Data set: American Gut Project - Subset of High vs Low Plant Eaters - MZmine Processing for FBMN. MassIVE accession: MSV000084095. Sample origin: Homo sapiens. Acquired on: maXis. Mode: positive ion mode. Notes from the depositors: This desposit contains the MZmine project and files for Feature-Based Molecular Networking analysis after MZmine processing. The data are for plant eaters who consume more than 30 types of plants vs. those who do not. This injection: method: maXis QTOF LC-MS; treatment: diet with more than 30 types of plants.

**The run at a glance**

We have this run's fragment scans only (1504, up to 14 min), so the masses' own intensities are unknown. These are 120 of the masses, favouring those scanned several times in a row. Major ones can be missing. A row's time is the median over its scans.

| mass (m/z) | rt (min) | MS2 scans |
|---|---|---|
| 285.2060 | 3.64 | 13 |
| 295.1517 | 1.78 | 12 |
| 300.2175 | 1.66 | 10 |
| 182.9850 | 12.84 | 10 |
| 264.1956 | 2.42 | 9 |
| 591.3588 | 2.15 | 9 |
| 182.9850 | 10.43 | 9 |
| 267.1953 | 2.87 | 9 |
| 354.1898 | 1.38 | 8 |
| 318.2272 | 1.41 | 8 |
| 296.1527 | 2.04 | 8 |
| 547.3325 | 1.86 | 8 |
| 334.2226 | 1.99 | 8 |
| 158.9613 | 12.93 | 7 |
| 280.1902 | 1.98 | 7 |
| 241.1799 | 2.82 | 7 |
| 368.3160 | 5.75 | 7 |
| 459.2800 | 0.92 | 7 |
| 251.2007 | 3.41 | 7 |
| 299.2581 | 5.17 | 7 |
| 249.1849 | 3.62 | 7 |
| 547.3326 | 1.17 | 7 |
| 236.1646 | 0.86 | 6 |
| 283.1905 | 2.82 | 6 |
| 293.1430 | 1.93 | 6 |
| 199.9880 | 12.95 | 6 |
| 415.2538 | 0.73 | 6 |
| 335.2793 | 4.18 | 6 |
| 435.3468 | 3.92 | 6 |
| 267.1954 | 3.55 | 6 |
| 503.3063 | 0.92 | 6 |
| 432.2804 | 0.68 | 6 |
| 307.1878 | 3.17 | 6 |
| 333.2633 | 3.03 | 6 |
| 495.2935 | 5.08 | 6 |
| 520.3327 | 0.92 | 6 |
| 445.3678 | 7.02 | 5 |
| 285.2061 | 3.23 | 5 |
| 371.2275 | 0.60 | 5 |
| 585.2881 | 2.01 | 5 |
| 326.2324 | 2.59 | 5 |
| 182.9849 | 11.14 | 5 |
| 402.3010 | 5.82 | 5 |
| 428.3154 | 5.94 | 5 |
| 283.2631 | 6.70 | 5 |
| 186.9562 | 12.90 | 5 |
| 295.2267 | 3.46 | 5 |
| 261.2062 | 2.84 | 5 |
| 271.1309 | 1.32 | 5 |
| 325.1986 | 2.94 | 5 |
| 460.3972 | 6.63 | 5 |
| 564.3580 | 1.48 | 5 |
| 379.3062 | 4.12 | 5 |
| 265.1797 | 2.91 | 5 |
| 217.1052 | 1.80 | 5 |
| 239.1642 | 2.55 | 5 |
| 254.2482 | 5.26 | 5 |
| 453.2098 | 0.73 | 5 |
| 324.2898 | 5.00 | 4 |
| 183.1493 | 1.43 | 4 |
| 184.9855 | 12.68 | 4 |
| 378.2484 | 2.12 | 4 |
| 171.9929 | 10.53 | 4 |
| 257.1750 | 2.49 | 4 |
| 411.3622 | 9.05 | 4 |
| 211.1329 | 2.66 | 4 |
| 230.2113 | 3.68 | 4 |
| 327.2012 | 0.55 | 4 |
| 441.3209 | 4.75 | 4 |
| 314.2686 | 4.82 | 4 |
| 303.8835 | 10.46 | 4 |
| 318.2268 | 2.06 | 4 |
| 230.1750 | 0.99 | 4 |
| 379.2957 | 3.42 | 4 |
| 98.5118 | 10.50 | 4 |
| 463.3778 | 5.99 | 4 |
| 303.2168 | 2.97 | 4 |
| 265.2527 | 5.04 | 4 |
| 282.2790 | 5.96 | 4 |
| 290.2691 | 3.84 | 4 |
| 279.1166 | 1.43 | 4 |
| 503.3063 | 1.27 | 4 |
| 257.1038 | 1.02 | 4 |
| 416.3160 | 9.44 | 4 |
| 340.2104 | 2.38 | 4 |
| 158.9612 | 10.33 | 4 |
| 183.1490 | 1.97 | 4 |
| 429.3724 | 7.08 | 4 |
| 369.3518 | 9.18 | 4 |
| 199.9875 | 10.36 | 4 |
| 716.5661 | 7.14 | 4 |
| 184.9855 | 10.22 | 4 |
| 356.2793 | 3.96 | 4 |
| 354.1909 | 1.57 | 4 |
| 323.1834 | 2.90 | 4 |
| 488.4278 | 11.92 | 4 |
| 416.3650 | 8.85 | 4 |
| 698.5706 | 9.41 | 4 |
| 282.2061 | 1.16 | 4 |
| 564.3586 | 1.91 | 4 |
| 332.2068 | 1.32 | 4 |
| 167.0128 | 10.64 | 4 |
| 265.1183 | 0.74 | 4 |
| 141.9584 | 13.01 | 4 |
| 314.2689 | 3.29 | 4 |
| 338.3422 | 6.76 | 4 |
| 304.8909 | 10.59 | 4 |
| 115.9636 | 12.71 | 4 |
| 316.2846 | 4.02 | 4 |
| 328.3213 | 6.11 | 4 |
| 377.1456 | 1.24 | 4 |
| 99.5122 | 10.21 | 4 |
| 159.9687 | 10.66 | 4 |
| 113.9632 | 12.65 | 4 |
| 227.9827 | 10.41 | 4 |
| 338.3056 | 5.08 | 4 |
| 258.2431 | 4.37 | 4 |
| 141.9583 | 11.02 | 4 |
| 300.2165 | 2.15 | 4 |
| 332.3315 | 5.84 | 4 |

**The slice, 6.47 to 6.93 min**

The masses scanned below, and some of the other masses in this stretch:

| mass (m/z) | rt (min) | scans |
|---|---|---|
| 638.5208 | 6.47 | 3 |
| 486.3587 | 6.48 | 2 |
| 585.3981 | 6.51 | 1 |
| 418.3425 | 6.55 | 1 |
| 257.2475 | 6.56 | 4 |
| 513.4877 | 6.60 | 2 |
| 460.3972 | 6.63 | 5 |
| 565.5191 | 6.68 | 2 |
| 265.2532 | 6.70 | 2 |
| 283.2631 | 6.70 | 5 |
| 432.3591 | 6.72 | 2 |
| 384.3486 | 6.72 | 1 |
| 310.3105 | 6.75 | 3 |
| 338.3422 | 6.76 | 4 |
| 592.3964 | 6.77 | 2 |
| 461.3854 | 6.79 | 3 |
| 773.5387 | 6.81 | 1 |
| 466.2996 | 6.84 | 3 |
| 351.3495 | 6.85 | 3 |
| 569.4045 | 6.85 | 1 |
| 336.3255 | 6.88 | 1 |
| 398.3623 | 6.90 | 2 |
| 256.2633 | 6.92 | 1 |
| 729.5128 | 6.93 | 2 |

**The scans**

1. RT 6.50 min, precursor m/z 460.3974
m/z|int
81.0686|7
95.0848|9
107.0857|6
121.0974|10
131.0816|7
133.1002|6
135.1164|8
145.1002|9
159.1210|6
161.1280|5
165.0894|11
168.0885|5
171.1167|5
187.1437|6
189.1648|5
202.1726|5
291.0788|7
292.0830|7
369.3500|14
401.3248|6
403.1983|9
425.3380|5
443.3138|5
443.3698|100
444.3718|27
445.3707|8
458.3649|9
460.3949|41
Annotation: Tentative composition C30H54NS+. This scan alone may not settle the call.
Peak formulas, by exact mass:
  m/z 95.0848 C7H11+
  m/z 107.0857 C8H11+
  m/z 133.1002 C10H13+
  m/z 135.1164 C10H15+
  m/z 145.1002 C11H13+
  m/z 171.1167 C13H15+
  m/z 369.3500 C27H45+
  m/z 443.3698 C30H51S+
  m/z 460.3949 C30H54NS+ (precursor)

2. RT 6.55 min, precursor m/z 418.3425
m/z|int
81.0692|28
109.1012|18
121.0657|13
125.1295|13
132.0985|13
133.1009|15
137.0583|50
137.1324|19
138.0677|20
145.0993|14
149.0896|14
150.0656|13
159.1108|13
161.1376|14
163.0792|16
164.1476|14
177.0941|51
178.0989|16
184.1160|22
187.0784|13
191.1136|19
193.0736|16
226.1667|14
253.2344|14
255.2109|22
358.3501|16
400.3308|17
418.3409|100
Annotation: Losses from the precursor: H2O to 400.3308. By mass alone: 137.1324 C10H17+, 133.1009 C10H13+, 109.1012 C8H13+, 81.0692 C6H9+. No confident formula. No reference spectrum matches.

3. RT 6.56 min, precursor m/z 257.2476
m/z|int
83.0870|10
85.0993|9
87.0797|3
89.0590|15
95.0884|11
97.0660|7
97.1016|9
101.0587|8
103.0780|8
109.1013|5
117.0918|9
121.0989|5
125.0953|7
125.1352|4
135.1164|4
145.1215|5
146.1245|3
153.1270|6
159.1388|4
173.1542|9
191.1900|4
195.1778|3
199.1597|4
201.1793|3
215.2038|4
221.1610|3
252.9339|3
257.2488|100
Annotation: By mass alone: 97.1016 C7H13+, 89.0590 C4H9O2+. Often a marker: 89.0590 (polyethylene glycol unit); isomers are possible. No confident formula. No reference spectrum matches.

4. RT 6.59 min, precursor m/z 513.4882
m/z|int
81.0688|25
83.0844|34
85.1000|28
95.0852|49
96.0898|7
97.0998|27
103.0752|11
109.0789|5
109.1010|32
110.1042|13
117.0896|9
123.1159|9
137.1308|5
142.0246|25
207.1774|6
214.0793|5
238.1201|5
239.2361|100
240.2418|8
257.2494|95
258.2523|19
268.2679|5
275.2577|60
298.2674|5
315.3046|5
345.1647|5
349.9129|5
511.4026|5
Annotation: The ion at 257.2494 would be the monomer if this is a proton-bound dimer. By mass alone: 123.1159 C9H15+, 109.1010 C8H13+, 103.0752 C5H11O2+, 95.0852 C7H11+. No confident formula. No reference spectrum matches.

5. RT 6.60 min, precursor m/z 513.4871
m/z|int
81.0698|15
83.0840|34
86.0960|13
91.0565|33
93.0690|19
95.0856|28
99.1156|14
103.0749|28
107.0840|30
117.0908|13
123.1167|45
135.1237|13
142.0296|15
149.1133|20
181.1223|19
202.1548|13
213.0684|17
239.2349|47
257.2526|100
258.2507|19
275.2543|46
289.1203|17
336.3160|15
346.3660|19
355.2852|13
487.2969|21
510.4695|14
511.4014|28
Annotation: By mass alone: 123.1167 C9H15+, 117.0908 C6H13O2+, 95.0856 C7H11+, 93.0690 C7H9+, 86.0960 C5H12N+, 81.0698 C6H9+. No confident formula. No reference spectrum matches.

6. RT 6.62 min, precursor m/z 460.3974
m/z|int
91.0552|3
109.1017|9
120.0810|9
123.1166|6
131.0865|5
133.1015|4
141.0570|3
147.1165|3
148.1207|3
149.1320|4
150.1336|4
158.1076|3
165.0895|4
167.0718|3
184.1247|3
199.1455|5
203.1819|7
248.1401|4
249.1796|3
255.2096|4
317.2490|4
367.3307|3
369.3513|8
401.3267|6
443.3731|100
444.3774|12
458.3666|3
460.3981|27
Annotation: Tentative composition C30H54NS+. This scan alone may not settle the call.

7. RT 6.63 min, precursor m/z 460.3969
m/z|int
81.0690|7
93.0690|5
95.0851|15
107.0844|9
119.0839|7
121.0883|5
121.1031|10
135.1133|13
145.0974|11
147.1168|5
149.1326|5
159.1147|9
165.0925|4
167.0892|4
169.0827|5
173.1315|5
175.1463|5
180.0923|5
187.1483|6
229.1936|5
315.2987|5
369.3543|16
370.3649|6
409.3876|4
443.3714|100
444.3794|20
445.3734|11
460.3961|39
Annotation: Tentative composition C30H54NS+.
Peak formulas, by exact mass:
  m/z 81.0690 C6H9+
  m/z 93.0690 C7H9+
  m/z 95.0851 C7H11+
  m/z 107.0844 C8H11+
  m/z 147.1168 C11H15+
  m/z 149.1326 C11H17+
  m/z 167.0892 C10H15S+
  m/z 173.1315 C13H17+
  m/z 187.1483 C14H19+
  m/z 229.1936 C17H25+
  m/z 369.3543 C24H49S+
  m/z 443.3714 C30H51S+
  m/z 444.3794 C30H52S+•
  m/z 460.3961 C30H54NS+ (precursor)

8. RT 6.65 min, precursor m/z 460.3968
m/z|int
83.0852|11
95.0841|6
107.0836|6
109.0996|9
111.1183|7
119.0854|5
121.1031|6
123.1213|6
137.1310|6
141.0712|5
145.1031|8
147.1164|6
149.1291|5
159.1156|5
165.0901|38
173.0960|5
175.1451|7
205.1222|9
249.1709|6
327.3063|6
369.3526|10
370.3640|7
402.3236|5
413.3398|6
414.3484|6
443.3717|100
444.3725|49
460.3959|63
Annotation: Tentative composition C30H54NS+.

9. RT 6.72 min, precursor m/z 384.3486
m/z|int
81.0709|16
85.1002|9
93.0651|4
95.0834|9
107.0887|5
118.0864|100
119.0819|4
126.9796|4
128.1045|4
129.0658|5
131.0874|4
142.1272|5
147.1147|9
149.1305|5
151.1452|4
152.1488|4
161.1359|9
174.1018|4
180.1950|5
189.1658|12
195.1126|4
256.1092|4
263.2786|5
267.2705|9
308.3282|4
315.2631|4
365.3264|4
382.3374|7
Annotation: Tentative composition C23H46NO3+. Likely class: Carboxylic acids and derivatives.
Peak formulas, by exact mass:
  m/z 85.1002 C6H13+
  m/z 118.0864 C5H12NO2+
Possible structures for C23H45NO3 [M+H]+ (probability):
  N-Stearoyl valine, CCCCCCCCCCCCCCCCCC(=O)NC(C(=O)O)C(C)C: 0.09
  2-(octadecanoylamino)pentanoic acid, CCCCCCCCCCCCCCCCCC(=O)NC(CCC)C(=O)O: 0.05
  none of these: 0.86

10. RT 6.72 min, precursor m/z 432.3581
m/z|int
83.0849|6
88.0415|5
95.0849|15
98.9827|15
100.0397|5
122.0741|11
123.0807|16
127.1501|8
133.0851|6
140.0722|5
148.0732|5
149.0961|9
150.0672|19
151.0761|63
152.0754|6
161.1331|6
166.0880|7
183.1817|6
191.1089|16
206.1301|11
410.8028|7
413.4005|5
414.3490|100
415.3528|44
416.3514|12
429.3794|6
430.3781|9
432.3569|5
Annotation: By mass alone: 149.0961 C10H13O+, 123.0807 C8H11O+, 100.0397 C4H6NO2+, 95.0849 C7H11+, 83.0849 C6H11+. No confident formula. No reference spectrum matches.

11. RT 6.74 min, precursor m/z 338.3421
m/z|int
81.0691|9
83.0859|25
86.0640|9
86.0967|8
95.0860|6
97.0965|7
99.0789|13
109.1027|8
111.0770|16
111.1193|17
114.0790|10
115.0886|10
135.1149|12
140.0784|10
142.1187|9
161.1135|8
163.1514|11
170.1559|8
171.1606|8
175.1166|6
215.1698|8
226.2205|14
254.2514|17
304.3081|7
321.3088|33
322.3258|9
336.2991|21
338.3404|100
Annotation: Tentative composition C22H44NO+. Some main peaks are unassigned, so the spectrum may be mixed.

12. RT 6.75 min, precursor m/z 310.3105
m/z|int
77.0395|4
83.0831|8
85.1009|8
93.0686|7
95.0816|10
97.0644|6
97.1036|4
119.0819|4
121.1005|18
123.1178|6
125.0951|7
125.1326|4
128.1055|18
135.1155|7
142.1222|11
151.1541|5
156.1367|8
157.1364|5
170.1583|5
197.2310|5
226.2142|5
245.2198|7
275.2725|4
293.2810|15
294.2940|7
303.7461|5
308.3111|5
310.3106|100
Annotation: Likely the lipid FA 20:1 amide (C20H39NO, [M+H]+).

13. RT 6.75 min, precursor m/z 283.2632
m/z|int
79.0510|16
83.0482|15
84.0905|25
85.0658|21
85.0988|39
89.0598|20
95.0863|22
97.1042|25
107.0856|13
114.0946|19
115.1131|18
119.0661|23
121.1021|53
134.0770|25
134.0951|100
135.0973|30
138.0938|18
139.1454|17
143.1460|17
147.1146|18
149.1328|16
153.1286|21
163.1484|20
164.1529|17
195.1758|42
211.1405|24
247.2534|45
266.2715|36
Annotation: Tentative composition C18H35O2+. May be an in-source fragment.

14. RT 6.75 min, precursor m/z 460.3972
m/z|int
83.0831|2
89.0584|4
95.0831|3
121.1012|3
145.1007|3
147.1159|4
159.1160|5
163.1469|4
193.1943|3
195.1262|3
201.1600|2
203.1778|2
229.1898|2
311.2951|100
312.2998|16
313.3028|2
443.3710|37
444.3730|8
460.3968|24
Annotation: Tentative composition C30H54NS+. This scan alone may not settle the call. Some main peaks are unassigned, so the spectrum may be mixed.

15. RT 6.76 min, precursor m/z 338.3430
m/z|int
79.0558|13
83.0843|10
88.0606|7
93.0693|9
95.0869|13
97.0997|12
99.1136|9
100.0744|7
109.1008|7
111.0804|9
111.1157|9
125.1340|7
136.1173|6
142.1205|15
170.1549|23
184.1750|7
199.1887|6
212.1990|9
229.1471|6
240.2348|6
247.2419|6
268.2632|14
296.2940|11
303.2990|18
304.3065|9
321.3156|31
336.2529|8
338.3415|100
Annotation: A weak lead: FA 22:1 amide, C22H43NO, [M+H]+.

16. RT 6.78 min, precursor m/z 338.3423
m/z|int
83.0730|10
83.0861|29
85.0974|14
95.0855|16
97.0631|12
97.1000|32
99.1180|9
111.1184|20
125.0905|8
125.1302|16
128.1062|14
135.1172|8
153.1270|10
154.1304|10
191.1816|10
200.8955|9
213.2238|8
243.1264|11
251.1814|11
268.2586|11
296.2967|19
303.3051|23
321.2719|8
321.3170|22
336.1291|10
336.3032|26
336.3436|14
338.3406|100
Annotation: Likely the lipid FA 22:1 amide (C22H43NO, [M+H]+).

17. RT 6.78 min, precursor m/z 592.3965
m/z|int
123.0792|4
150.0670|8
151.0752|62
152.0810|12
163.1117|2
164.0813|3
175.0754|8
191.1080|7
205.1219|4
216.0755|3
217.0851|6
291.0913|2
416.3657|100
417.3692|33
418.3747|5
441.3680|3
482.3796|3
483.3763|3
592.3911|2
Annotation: Tentative formulas, best first: C32H54N3O7+, score 0.10. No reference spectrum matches.

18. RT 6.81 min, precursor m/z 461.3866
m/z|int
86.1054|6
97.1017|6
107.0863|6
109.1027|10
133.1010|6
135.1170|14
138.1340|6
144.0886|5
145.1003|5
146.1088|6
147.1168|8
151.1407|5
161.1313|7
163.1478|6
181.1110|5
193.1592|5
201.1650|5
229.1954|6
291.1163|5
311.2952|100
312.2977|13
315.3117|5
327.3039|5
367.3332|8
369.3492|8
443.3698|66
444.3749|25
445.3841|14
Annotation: By mass alone: 163.1478 C12H19+, 161.1313 C12H17+, 147.1168 C11H15+, 135.1170 C10H15+, 133.1010 C10H13+. No confident formula. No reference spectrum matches.

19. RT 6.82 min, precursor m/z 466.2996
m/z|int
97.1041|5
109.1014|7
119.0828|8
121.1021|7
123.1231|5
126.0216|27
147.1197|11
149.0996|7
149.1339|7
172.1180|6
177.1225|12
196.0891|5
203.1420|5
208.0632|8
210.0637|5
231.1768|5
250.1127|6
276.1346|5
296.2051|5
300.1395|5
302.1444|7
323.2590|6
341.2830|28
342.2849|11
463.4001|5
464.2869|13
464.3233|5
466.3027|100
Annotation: By mass alone: 172.1180 C6H14N5O+, 109.1014 C8H13+. No confident formula. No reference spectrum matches.

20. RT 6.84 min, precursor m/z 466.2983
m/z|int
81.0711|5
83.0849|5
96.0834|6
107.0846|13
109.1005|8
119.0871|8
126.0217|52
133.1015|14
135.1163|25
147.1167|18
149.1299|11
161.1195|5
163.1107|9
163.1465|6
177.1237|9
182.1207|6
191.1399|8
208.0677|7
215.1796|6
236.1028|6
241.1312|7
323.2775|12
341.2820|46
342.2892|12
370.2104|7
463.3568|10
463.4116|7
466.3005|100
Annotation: By mass alone: 147.1167 C11H15+, 135.1163 C10H15+, 133.1015 C10H13+, 109.1005 C8H13+, 107.0846 C8H11+, 83.0849 C6H11+. No confident formula. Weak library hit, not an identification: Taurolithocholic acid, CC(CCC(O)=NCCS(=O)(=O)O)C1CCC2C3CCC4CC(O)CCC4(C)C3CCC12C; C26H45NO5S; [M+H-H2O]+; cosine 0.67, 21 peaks.

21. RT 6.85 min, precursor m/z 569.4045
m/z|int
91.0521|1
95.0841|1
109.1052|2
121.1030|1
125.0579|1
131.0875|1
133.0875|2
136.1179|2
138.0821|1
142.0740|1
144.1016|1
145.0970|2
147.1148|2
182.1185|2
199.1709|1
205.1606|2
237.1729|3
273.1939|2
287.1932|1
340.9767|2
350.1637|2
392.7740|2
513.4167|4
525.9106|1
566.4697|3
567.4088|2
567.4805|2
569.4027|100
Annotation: Tentative composition C30H58NaO8+. This scan alone may not settle the call.

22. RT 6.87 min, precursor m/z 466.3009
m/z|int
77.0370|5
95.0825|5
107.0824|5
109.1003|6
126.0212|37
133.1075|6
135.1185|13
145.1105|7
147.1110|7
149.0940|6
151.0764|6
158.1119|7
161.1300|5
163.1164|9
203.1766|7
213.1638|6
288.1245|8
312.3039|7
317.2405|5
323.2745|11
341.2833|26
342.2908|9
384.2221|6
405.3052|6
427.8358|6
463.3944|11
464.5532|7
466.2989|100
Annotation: Ion formula C26H44NO4S+; adduct and structure open. This scan alone may not settle the call.

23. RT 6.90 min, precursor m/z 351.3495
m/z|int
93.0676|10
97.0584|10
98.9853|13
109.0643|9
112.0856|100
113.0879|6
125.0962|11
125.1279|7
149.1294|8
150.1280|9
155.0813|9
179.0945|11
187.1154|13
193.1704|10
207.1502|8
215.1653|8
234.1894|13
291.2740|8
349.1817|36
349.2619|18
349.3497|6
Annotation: By mass alone: 150.1280 C10H16N+, 125.0962 C8H13O+. No confident formula. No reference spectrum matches.

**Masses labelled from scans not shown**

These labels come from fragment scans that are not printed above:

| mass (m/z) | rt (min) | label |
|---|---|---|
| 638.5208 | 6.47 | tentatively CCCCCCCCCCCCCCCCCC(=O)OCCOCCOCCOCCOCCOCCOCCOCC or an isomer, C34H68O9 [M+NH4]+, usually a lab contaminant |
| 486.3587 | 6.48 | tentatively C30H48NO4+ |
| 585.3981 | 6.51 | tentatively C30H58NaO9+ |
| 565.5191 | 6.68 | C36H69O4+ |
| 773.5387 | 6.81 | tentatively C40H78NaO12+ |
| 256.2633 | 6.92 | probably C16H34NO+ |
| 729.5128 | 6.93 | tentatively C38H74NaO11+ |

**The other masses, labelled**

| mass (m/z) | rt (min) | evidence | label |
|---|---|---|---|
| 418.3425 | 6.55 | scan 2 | unknown |
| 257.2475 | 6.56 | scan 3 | unknown |
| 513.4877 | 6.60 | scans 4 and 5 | unknown |
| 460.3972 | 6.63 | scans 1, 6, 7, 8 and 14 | tentatively C30H54NS+ |
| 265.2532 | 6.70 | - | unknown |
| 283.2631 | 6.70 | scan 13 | tentatively C18H35O2+ |
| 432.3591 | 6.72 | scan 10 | unknown |
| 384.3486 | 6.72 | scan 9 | tentatively C23H46NO3+ |
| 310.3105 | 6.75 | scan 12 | likely FA 20:1 amide, C20H39NO [M+H]+ |
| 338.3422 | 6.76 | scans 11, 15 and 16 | likely FA 22:1 amide, C22H43NO [M+H]+, usually a lab contaminant |
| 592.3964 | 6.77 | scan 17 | unknown |
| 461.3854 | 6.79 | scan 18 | unknown |
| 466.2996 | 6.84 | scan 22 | probably C26H44NO4S+ |
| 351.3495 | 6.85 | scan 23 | unknown |
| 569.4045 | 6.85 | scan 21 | tentatively C30H58NaO8+ |
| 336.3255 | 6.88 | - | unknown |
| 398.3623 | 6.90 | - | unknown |